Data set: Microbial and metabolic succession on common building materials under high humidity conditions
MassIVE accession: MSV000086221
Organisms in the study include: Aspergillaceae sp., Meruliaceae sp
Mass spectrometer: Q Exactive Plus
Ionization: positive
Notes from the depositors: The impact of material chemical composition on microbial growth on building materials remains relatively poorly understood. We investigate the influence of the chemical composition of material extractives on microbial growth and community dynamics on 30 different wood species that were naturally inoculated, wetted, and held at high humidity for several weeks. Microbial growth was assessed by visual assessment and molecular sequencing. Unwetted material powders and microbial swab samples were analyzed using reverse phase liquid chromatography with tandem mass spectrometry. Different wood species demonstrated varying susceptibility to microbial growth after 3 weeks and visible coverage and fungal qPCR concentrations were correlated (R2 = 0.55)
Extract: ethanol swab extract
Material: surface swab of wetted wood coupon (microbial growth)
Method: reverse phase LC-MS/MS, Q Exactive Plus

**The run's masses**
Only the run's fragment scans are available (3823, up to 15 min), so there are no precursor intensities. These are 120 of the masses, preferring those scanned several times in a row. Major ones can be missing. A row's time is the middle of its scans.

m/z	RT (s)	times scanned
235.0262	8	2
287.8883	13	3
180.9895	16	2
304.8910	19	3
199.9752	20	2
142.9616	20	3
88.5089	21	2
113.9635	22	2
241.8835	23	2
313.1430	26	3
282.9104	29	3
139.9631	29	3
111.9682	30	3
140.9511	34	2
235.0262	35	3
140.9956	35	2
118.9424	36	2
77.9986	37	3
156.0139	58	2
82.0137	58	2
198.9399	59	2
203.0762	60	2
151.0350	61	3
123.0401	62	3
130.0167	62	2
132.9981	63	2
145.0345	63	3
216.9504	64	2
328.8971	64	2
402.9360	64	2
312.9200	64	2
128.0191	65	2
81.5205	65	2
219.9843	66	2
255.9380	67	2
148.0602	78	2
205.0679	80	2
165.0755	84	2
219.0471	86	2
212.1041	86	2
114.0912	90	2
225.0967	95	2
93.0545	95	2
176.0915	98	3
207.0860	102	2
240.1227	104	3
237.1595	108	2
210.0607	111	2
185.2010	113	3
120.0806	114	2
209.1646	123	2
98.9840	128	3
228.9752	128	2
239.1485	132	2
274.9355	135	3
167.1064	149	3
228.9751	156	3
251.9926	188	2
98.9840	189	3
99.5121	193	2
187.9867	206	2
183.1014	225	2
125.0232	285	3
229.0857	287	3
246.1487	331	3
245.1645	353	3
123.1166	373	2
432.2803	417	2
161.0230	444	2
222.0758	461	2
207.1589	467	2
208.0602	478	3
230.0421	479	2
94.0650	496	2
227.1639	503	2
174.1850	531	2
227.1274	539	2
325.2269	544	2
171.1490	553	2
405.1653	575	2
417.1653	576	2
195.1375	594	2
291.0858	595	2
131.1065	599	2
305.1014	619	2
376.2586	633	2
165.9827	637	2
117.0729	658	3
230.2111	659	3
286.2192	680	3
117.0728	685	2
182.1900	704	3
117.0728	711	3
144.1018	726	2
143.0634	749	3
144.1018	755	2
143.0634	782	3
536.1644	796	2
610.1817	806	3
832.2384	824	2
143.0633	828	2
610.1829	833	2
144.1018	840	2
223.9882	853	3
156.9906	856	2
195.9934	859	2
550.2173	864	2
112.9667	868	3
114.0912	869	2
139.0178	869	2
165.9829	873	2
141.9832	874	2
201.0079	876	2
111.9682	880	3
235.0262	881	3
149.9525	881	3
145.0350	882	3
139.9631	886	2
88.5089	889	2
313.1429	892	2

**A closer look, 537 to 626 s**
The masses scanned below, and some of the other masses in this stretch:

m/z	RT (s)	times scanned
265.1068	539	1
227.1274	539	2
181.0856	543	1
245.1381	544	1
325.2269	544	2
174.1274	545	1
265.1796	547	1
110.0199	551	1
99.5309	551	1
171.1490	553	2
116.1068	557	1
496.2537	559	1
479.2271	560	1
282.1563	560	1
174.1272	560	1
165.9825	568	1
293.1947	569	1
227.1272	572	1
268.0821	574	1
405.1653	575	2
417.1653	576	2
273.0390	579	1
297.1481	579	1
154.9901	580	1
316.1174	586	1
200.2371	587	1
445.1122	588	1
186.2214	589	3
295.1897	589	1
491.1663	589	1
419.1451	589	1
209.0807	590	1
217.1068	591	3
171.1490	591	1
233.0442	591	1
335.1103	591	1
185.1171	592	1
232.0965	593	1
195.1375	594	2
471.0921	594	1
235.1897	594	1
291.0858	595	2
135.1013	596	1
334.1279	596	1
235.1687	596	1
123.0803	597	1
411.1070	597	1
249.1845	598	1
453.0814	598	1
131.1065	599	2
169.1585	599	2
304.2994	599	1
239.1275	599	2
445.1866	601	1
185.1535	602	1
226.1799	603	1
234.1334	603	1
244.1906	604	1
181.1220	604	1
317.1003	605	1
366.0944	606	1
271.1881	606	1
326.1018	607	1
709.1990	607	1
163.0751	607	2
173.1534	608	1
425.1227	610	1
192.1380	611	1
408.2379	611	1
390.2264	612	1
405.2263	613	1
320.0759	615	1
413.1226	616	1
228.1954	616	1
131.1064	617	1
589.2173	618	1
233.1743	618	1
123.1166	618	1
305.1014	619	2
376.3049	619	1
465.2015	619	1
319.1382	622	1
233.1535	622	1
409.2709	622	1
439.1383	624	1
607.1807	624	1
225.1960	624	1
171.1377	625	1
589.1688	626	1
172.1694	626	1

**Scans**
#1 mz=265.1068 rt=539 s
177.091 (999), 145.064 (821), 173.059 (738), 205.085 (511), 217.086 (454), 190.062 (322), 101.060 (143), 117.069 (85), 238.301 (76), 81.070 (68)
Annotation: The ion is C14H17O5+. (p = 1.00).
Peak assignments:
  81.070: C6H9+
  101.060: C5H9O2+
  117.069: C9H9+
  145.064: C10H9O+
  173.059: C11H9O2+ loss of C3H8O3
  177.091: C11H13O2+ loss of C3H4O3
  190.062: C11H10O3+•
  205.085: C12H13O3+ loss of C2H4O2
  217.086: C13H13O3+ loss of CH4O2

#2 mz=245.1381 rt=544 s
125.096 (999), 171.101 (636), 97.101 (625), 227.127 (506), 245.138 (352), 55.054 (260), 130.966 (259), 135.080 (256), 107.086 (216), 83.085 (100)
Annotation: The ion is C12H21O5+. (p = 1.00).
Peak assignments:
  55.054: C4H7+
  83.085: C6H11+
  97.101: C7H13+
  107.086: C8H11+
  125.096: C8H13O+
  135.080: C9H11O+
  171.101: C9H15O3+ loss of C3H6O2
  227.127: C12H19O4+ loss of H2O
  245.138: C12H21O5+ precursor

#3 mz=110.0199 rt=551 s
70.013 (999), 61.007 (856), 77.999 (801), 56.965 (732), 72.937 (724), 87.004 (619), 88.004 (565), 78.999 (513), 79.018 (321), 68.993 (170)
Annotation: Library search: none. Formula: undetermined.

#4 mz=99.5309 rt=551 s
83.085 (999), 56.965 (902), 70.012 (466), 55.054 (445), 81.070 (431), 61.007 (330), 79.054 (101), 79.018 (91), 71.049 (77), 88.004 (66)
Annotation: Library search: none. Formula: undetermined.

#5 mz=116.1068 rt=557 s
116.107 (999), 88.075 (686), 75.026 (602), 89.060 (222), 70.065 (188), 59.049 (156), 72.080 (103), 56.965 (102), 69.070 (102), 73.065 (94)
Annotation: The ion is C6H14NO+. (p = 1.00).
Peak assignments:
  59.049: C3H7O+ loss of C3H7N
  69.070: C5H9+ loss of CH5NO
  70.065: C4H8N+ loss of C2H6O
  72.080: C4H10N+ loss of C2H4O
  73.065: C4H9O+ loss of C2H5N
  88.075: C4H10NO+ loss of C2H4
  116.107: C6H14NO+ precursor

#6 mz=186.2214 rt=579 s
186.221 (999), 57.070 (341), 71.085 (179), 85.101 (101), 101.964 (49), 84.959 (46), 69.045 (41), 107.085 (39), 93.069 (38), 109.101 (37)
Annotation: The ion is C12H28N+. (p = 1.00). Likely class: Organonitrogen compounds.
Peak assignments:
  57.070: C4H9+
  71.085: C5H11+
  85.101: C6H13+
  186.221: C12H28N+ precursor

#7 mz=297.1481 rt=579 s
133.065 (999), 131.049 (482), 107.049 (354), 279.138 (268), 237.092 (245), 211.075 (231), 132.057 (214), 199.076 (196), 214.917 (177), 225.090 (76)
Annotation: The ion is C19H21O3+. (p = 1.00).
Peak assignments:
  107.049: C7H7O+
  131.049: C9H7O+
  132.057: C9H8O+•
  133.065: C9H9O+
  199.076: C13H11O2+ loss of C6H10O
  211.075: C14H11O2+ loss of C5H10O
  225.090: C15H13O2+ loss of C4H8O
  237.092: C16H13O2+ loss of C3H8O
  279.138: C19H19O2+ loss of H2O

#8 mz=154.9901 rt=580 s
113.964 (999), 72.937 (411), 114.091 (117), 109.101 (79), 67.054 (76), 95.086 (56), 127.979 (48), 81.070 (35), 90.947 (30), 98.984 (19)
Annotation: Reads as iron adduct ion (FeC4H7N2O+). (p = 0.96)

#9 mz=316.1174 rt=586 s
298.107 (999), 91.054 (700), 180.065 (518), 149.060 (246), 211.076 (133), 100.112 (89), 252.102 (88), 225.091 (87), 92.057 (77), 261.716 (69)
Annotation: Ion C17H18NO5+, likely [M+H]+ of C17H17NO5; structure open. (p = 0.92).
Peak assignments:
  91.054: C7H7+
  149.060: C9H9O2+
  180.065: C9H10NO3+
  211.076: C14H11O2+
  225.091: C15H13O2+ loss of C2H5NO3
  252.102: C16H14NO2+ loss of CH2O2 + H2O
  298.107: C17H16NO4+ loss of H2O

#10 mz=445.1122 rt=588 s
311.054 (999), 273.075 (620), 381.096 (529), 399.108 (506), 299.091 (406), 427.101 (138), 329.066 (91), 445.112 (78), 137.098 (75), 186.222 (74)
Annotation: Ion C22H21O10+, likely [M+H]+ of C22H20O10; structure open. (p = 0.85).
Peak assignments:
  273.075: C15H13O5+
  299.091: C17H15O5+
  311.054: C17H11O6+
  329.066: C17H13O7+
  381.096: C21H17O7+ loss of CH2O2 + H2O
  399.108: C21H19O8+ loss of CH2O2
  427.101: C22H19O9+ loss of H2O
  445.112: C22H21O10+ precursor

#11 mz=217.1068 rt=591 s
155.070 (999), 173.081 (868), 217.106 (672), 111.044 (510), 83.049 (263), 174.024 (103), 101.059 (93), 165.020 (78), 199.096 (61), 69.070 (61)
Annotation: The ion is C10H17O5+. (p = 0.99).
Peak assignments:
  69.070: C5H9+
  83.049: C5H7O+
  101.059: C5H9O2+
  111.044: C6H7O2+
  155.070: C8H11O3+ loss of C2H6O2
  173.081: C8H13O4+ loss of C2H4O
  199.096: C10H15O4+ loss of H2O
  217.106: C10H17O5+ precursor

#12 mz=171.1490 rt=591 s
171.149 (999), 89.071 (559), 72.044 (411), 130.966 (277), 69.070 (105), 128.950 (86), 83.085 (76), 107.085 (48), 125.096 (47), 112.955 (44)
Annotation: [M+H]+ of C9H18N2O; a weak lead is 3-Cyclohexyl-1,1-dimethylurea, CN(C)C(=O)NC1CCCCC1 or something close to it. (p = 0.54).
Peak assignments:
  69.070: C5H9+
  72.044: C3H6NO+ loss of C6H13N
  83.085: C6H11+ loss of C3H8N2O
  89.071: C3H9N2O+ loss of C6H10
  107.085: C8H11+
  125.096: C8H13O+ loss of CH6N2
  171.149: C9H19N2O+ precursor
Possible structures for C9H18N2O [M+H]+ (probability):
  3-Cyclohexyl-1,1-dimethylurea, CN(C)C(=O)NC1CCCCC1, p=41%
  not listed, p=59%

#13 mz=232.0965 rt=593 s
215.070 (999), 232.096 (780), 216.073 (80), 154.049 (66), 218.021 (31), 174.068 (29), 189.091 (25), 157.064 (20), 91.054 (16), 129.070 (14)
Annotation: Best ion formula, uncertain: C13H14NO3+. (p = 0.84).
Peak assignments:
  154.049: C7H8NO3+ loss of C6H6
  215.070: C13H11O3+ loss of NH3
  232.096: C13H14NO3+ precursor

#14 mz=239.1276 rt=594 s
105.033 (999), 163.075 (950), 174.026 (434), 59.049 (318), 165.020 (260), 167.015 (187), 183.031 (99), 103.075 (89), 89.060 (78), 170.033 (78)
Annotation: Ion C13H19O4+, likely [M+H]+ of C13H18O4; structure open. (p = 0.93).
Peak assignments:
  59.049: C3H7O+
  89.060: C4H9O2+
  103.075: C5H11O2+
  105.033: C7H5O+
  163.075: C10H11O2+ loss of C3H8O2
Possible structures for C13H18O4 [M+H]+ (probability):
  2-[2-(2-methoxyethoxy)ethoxy]-1-phenylethanone, COCCOCCOCC(=O)c1ccccc1, p=14%
  1-(2-hydroxypropoxy)propan-2-yl benzoate, CC(O)COCC(C)OC(=O)c1ccccc1, p=9%
  not listed, p=77%

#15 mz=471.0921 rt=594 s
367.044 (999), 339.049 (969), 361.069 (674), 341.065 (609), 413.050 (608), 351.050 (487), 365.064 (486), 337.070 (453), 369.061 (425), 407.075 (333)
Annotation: Ion C23H19O11+, likely [M+H]+ of C23H18O11; structure open. (p = 0.99).
Peak assignments:
  337.070: C19H13O6+
  339.049: C18H11O7+
  341.065: C18H13O7+
  351.050: C19H11O7+
  361.069: C21H13O6+
  365.064: C20H13O7+
  367.044: C19H11O8+
  369.061: C19H13O8+
  407.075: C22H15O8+ loss of CH2O2 + H2O
  413.050: C20H13O10+ loss of C3H6O

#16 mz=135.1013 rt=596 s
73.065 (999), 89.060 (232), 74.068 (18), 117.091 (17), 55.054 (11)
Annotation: The ion is C6H15O3+. (p = 1.00). Likely class: Organooxygen compounds.
Peak assignments:
  73.065: C4H9O+ loss of C2H6O2
  89.060: C4H9O2+ loss of C2H6O

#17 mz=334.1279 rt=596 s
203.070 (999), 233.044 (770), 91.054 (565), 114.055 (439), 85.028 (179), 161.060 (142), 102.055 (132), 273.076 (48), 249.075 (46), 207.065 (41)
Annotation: Best ion formula, uncertain: C17H20NO6+. (p = 0.78).
Peak assignments:
  85.028: C4H5O2+
  91.054: C7H7+
  102.055: C4H8NO2+
  114.055: C5H8NO2+
  161.060: C10H9O2+
  203.070: C12H11O3+
  207.065: C11H11O4+
  233.044: C12H9O5+
  249.075: C13H13O5+ loss of C4H7NO
  273.076: C15H13O5+ loss of C2H7NO

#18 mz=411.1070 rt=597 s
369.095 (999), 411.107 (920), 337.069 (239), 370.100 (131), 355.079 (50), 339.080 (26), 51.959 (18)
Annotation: Ion C22H19O8+, likely [M+H]+ of C22H18O8; structure open. (p = 0.97). Likely class: Coumarins and derivatives.
Peak assignments:
  337.069: C19H13O6+ loss of C3H6O2
  369.095: C20H17O7+ loss of C2H2O
  411.107: C22H19O8+ precursor
Possible structures for C22H18O8 [M+H]+ (probability):
  Orlandin, COc1cc(=O)oc2c(-c3c(O)cc(C)c4c(OC)cc(=O)oc34)c(O)cc(C)c12, p=17%
  COc1cc(C)c2c(O)cc(=O)oc2c1-c1c(OC)cc(C)c2c(O)cc(=O)oc12, p=9%
  COc1cc(C)c2c(OC)cc(=O)oc2c1-c1c(O)cc(C)c2c(O)cc(=O)oc12 (in silico), p=4%
  not listed, p=70%

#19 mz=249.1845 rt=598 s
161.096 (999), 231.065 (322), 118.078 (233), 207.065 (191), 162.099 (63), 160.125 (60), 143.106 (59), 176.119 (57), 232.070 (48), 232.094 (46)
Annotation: The ion is C16H25O2+. Possibly formed in the source. (p = 0.99).
Peak assignments:
  118.078: C9H10+•
  143.106: C8H15O2+
  161.096: C11H13O+ loss of C5H12O

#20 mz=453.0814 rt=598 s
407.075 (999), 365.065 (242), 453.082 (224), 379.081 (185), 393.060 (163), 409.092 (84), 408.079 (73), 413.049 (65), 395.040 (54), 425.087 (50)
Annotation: Ion C23H17O10+, likely [M+H]+ of C23H16O10; structure open. (p = 0.94).
Peak assignments:
  365.065: C20H13O7+ loss of C3H4O3
  379.081: C21H15O7+ loss of C2H2O3
  393.060: C21H13O8+ loss of C2H4O2
  395.040: C20H11O9+ loss of C3H6O
  407.075: C22H15O8+ loss of CH2O2
  409.092: C22H17O8+ loss of CO2
  413.049: C20H13O10+ loss of C3H4
  425.087: C22H17O9+ loss of CO
  453.082: C23H17O10+ precursor

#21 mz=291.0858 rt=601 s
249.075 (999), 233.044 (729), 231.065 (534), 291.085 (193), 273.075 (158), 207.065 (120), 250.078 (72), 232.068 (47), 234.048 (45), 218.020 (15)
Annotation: Neutral formula C15H14O6 ([M+H]+); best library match Fonsecin, SMILES COc1cc(O)cc2cc3c(c(O)c12)C(=O)CC(C)(O)O3.
Peak assignments:
  207.065: C11H11O4+ loss of C4H4O2
  231.065: C13H11O4+ loss of C2H4O2
  233.044: C12H9O5+ loss of C3H6O
  249.075: C13H13O5+ loss of C2H2O
  273.075: C15H13O5+ loss of H2O
  291.085: C15H15O6+ precursor

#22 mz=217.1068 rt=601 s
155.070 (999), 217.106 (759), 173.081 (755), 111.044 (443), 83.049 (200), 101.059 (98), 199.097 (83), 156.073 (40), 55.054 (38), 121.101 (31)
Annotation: The ion is C10H17O5+. (p = 0.93).
Peak assignments:
  83.049: C5H7O+
  101.059: C5H9O2+
  111.044: C6H7O2+
  155.070: C8H11O3+ loss of C2H6O2
  173.081: C8H13O4+ loss of C2H4O
  199.097: C10H15O4+ loss of H2O
  217.106: C10H17O5+ precursor

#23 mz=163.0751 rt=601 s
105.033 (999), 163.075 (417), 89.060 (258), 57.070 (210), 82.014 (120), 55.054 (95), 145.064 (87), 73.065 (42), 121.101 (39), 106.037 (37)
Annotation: The ion is C10H11O2+. Possibly formed in the source. (p = 1.00).
Peak assignments:
  55.054: C4H7+
  105.033: C7H5O+ loss of C3H6O
  145.064: C10H9O+ loss of H2O
  163.075: C10H11O2+ precursor

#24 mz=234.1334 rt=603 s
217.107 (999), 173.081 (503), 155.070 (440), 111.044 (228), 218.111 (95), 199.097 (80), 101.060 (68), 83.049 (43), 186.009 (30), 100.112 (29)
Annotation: The ion is C10H20NO5+. (p = 1.00).
Peak assignments:
  83.049: C5H7O+
  101.060: C5H9O2+
  111.044: C6H7O2+
  155.070: C8H11O3+
  173.081: C8H13O4+ loss of C2H7NO
  199.097: C10H15O4+ loss of H2O + NH3
  217.107: C10H17O5+ loss of NH3

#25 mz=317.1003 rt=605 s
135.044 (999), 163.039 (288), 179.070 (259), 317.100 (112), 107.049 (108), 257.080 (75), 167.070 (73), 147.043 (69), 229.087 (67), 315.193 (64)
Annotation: Ion C17H17O6+, likely [M+H]+ of C17H16O6; structure open. (p = 0.92).
Peak assignments:
  107.049: C7H7O+
  135.044: C8H7O2+
  147.043: C9H7O2+
  163.039: C9H7O3+
  167.070: C9H11O3+
  179.070: C10H11O3+
  257.080: C15H13O4+ loss of C2H4O2
  317.100: C17H17O6+ precursor
Possible structures for C17H16O6 [M+H]+ (probability):
  COc1cc(C2COc3cc(O)ccc3C2=O)cc(OC)c1O, p=10%
  violanone, COc1ccc(C2COc3cc(O)ccc3C2=O)c(OC)c1O, p=9%
  COc1cc(C2COc3cc(O)ccc3C2=O)cc(O)c1OC (in silico), p=8%
  not listed, p=73%

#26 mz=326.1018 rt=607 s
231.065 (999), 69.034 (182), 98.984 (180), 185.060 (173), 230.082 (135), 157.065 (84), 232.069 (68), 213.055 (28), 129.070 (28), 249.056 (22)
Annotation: Best ion formula, uncertain: C18H16NO5+. (p = 0.66).
Peak assignments:
  69.034: C4H5O+
  157.065: C11H9O+
  185.060: C12H9O2+
  230.082: C13H12NO3+ loss of C5H4O2
  231.065: C13H11O4+ loss of C5H5NO
Possible structures (probability):
  Pestalamide A, CC(CC(=O)NC(=O)c1coc(Cc2ccccc2)cc1=O)C(=O)O as [M+H-H2O]+, p=12%
  O=C1CCC(O)=C1NC(=O)c1coc(Cc2ccccc2)cc1=O as [M+H]+ (in silico), p=7%
  not listed, p=81%

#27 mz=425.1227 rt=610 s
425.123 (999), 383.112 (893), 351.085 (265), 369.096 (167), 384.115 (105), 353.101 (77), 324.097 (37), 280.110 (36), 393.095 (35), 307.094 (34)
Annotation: The ion is C23H21O8+. (p = 1.00). Likely class: Coumarins and derivatives.
Peak assignments:
  351.085: C20H15O6+ loss of C3H6O2
  353.101: C20H17O6+ loss of C3H4O2
  369.096: C20H17O7+ loss of C3H4O
  383.112: C21H19O7+ loss of C2H2O
  425.123: C23H21O8+ precursor

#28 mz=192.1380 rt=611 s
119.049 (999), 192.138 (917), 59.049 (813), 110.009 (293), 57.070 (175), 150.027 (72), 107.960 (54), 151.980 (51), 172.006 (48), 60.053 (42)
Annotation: The ion is C12H18NO+. (p = 1.00). Likely class: Benzene and substituted derivatives.
Peak assignments:
  57.070: C4H9+
  59.049: C3H7O+
  119.049: C8H7O+ loss of C4H11N
  192.138: C12H18NO+ precursor

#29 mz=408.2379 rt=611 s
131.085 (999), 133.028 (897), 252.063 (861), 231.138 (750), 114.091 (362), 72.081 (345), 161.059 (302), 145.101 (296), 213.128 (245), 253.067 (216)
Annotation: Level 3: C22H33NO6 | [M+H]+ | Berkedrimane B or isomer | C(NC(C)=O)(C(=O)OC1CCC(C)(C)C2CC=C3C(=O)OCC3(O)C12C)C(C)C. Class: Naphthofurans.
Peak assignments:
  72.081: C4H10N+
  114.091: C6H12NO+
  131.085: C10H11+
  133.028: C8H5O2+
  145.101: C11H13+
  161.059: C10H9O2+
  213.128: C15H17O+
  231.138: C15H19O2+

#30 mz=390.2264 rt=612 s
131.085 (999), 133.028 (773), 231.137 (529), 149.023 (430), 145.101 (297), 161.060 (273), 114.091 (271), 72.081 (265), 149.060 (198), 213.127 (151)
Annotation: Elutes with scan 29, and together they fit one molecule, C22H33NO6, as [M+H]+ there and [M+H-H2O]+ here. That would make the ion C22H32NO5+.
Peak assignments:
  72.081: C4H10N+
  114.091: C6H12NO+
  131.085: C10H11+
  133.028: C8H5O2+
  145.101: C11H13+
  149.023: C8H5O3+
  149.060: C9H9O2+
  161.060: C10H9O2+
  213.127: C15H17O+
  231.137: C15H19O2+

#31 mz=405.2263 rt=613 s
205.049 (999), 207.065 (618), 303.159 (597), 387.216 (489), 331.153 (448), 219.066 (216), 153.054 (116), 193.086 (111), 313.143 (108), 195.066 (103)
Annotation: The ion is C23H33O6+. (p = 0.98).
Peak assignments:
  153.054: C8H9O3+
  193.086: C11H13O3+
  195.066: C10H11O4+
  205.049: C11H9O4+
  207.065: C11H11O4+
  303.159: C18H23O4+
  331.153: C19H23O5+ loss of C4H10O
  387.216: C23H31O5+ loss of H2O

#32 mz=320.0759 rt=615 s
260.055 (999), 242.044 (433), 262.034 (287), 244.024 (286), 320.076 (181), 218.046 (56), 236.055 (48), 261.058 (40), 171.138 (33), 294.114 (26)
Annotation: Best ion formula, uncertain: C15H14NO7+. (p = 0.82).
Peak assignments:
  236.055: C11H10NO5+ loss of C4H4O2
  242.044: C13H8NO4+ loss of C2H6O3
  260.055: C13H10NO5+ loss of C2H4O2
  262.034: C12H8NO6+ loss of C3H6O
  320.076: C15H14NO7+ precursor

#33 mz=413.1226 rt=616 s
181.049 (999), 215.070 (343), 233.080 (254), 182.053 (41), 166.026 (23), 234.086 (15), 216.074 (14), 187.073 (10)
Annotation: Ion C22H21O8+, likely [M+H]+ of C22H20O8; structure open. (p = 0.99).
Peak assignments:
  181.049: C9H9O4+
  215.070: C13H11O3+
  233.080: C13H13O4+

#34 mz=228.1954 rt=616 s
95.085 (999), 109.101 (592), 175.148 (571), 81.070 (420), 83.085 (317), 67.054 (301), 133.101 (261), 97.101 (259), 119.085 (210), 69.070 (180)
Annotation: The ion is C13H26NO2+. (p = 1.00). Likely class: Fatty Acyls.
Peak assignments:
  67.054: C5H7+
  69.070: C5H9+
  81.070: C6H9+
  83.085: C6H11+
  95.085: C7H11+
  97.101: C7H13+
  109.101: C8H13+
  119.085: C9H11+
  133.101: C10H13+
  175.148: C13H19+ loss of 2 H2O + NH3

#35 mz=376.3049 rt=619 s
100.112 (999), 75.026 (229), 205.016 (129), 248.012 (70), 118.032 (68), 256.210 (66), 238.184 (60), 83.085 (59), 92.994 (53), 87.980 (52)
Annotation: Best ion formula, uncertain: C20H42NO5+. This scan alone may not settle the call. (p = 0.87).
Peak assignments:
  83.085: C6H11+

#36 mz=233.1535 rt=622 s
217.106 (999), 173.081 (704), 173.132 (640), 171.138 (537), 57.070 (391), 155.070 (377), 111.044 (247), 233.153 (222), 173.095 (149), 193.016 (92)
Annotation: Best ion formula, uncertain: C15H21O2+.

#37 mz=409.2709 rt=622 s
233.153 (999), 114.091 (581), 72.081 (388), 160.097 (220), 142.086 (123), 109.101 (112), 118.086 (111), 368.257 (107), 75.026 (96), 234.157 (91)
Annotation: Ion C22H37N2O5+, likely [M+NH4]+ of C22H33NO5; structure open. (p = 0.98).
Peak assignments:
  72.081: C4H10N+
  109.101: C8H13+
  114.091: C6H12NO+
  118.086: C5H12NO2+
  142.086: C7H12NO2+
  160.097: C7H14NO3+
  233.153: C15H21O2+
Possible structures for C22H33NO5 [M+NH4]+ (probability):
  Purpuride, CC(=O)NC(C(=O)OC1CCC(C)(C)C2CCC3=C(COC3=O)C12C)C(C)C, p=24%
  not listed, p=76%

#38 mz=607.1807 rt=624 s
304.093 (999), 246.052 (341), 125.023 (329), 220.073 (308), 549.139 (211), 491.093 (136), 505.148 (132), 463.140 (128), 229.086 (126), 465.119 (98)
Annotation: Best ion formula, uncertain: C32H31O12+. (p = 0.77).
Peak assignments:
  125.023: C6H5O3+
  220.073: C12H12O4+•
  229.086: C14H13O3+
  246.052: C13H10O5+•
  304.093: C16H16O6+•
  463.140: C26H23O8+
  465.119: C25H21O9+
  505.148: C28H25O9+
  549.139: C29H25O11+ loss of C3H6O

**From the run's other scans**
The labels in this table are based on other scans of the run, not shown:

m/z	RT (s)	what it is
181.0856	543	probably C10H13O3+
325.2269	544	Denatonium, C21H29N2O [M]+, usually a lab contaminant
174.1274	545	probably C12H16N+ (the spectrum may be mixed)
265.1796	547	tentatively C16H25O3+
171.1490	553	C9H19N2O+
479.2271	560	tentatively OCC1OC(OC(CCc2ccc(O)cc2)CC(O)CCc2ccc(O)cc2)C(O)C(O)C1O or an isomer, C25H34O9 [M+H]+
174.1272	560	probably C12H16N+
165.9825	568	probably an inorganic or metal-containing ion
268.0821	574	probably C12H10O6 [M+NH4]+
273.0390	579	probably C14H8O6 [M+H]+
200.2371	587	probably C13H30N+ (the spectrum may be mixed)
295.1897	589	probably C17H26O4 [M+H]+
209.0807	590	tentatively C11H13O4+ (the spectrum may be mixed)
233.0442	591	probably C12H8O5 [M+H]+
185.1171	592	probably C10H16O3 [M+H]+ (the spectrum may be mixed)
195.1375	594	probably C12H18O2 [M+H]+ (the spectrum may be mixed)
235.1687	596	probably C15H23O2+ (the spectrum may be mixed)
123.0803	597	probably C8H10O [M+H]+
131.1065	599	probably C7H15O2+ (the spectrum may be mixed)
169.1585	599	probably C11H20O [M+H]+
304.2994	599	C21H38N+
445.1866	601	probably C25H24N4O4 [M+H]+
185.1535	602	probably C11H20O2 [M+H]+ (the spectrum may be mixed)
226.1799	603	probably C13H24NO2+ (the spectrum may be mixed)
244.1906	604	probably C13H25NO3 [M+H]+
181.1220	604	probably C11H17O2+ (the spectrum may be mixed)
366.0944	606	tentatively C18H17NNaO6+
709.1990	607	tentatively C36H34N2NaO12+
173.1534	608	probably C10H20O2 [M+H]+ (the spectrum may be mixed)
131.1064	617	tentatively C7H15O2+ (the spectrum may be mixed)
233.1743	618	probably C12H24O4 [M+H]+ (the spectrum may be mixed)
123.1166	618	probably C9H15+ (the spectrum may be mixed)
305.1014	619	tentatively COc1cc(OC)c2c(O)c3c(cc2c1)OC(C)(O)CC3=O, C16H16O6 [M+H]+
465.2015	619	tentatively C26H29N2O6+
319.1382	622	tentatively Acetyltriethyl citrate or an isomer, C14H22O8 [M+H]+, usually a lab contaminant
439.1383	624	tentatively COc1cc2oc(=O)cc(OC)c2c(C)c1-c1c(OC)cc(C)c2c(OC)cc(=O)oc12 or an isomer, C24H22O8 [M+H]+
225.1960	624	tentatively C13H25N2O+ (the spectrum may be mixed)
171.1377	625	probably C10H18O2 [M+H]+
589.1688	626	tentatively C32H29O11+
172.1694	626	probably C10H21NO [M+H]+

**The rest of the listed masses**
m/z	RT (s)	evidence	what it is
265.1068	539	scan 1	C14H17O5+
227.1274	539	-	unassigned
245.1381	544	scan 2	C12H21O5+
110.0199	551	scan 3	unassigned
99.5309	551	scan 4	unassigned
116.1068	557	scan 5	C6H14NO+
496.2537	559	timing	probably [M+NH4]+ of the molecule that gives 479.2271 (C25H34O9)
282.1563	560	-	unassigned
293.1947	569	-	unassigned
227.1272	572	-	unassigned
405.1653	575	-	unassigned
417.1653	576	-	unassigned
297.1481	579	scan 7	C19H21O3+
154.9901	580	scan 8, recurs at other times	probably an iron adduct ion (perhaps background, or a peak's tail)
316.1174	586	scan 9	probably C17H17NO5 [M+H]+
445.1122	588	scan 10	probably C22H20O10 [M+H]+
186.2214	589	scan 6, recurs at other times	C12H28N+ (perhaps background, or a peak's tail)
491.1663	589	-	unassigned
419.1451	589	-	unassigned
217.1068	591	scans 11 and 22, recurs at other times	C10H17O5+ (perhaps background, or a peak's tail)
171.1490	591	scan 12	tentatively 3-Cyclohexyl-1,1-dimethylurea or an isomer, C9H18N2O [M+H]+
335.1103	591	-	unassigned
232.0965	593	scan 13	tentatively C13H14NO3+
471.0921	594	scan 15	probably C23H18O11 [M+H]+
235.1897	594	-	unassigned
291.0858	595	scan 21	putatively Fonsecin, C15H14O6 [M+H]+
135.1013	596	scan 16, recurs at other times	C6H15O3+ (perhaps background, or a peak's tail)
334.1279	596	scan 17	tentatively C17H20NO6+
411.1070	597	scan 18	probably C22H18O8 [M+H]+
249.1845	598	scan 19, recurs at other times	C16H25O2+ (perhaps background, or a peak's tail)
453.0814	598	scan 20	probably C23H16O10 [M+H]+
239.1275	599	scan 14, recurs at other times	probably C13H18O4 [M+H]+ (perhaps background, or a peak's tail)
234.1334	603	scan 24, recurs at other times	C10H20NO5+ (perhaps background, or a peak's tail)
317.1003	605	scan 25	probably C17H16O6 [M+H]+
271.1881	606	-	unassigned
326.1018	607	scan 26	tentatively C18H16NO5+
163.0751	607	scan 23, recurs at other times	C10H11O2+ (perhaps background, or a peak's tail)
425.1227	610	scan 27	C23H21O8+
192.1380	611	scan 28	C12H18NO+
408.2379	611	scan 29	tentatively Berkedrimane B or an isomer, C22H33NO6 [M+H]+
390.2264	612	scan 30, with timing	probably [M+H-H2O]+ of the molecule that gives 408.2379 (tentatively Berkedrimane B or an isomer)
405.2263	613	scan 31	C23H33O6+
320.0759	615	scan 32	tentatively C15H14NO7+
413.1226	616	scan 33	probably C22H20O8 [M+H]+
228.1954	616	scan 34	C13H26NO2+
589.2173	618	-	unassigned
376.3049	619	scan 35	tentatively C20H42NO5+
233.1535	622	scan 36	tentatively C15H21O2+
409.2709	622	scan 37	probably C22H33NO5 [M+NH4]+
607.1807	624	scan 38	tentatively C32H31O12+

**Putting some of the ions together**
- At 560 s, 2 masses probably come from one molecule, tentatively OCC1OC(OC(CCc2ccc(O)cc2)CC(O)CCc2ccc(O)cc2)C(O)C(O)C1O or an isomer (C25H34O9): 479.2271 [M+H]+ and 496.2537 [M+NH4]+.
- At 611 s, 2 masses probably come from one molecule, tentatively Berkedrimane B or an isomer (C22H33NO6): 408.2379 [M+H]+ and 390.2264 [M+H-H2O]+.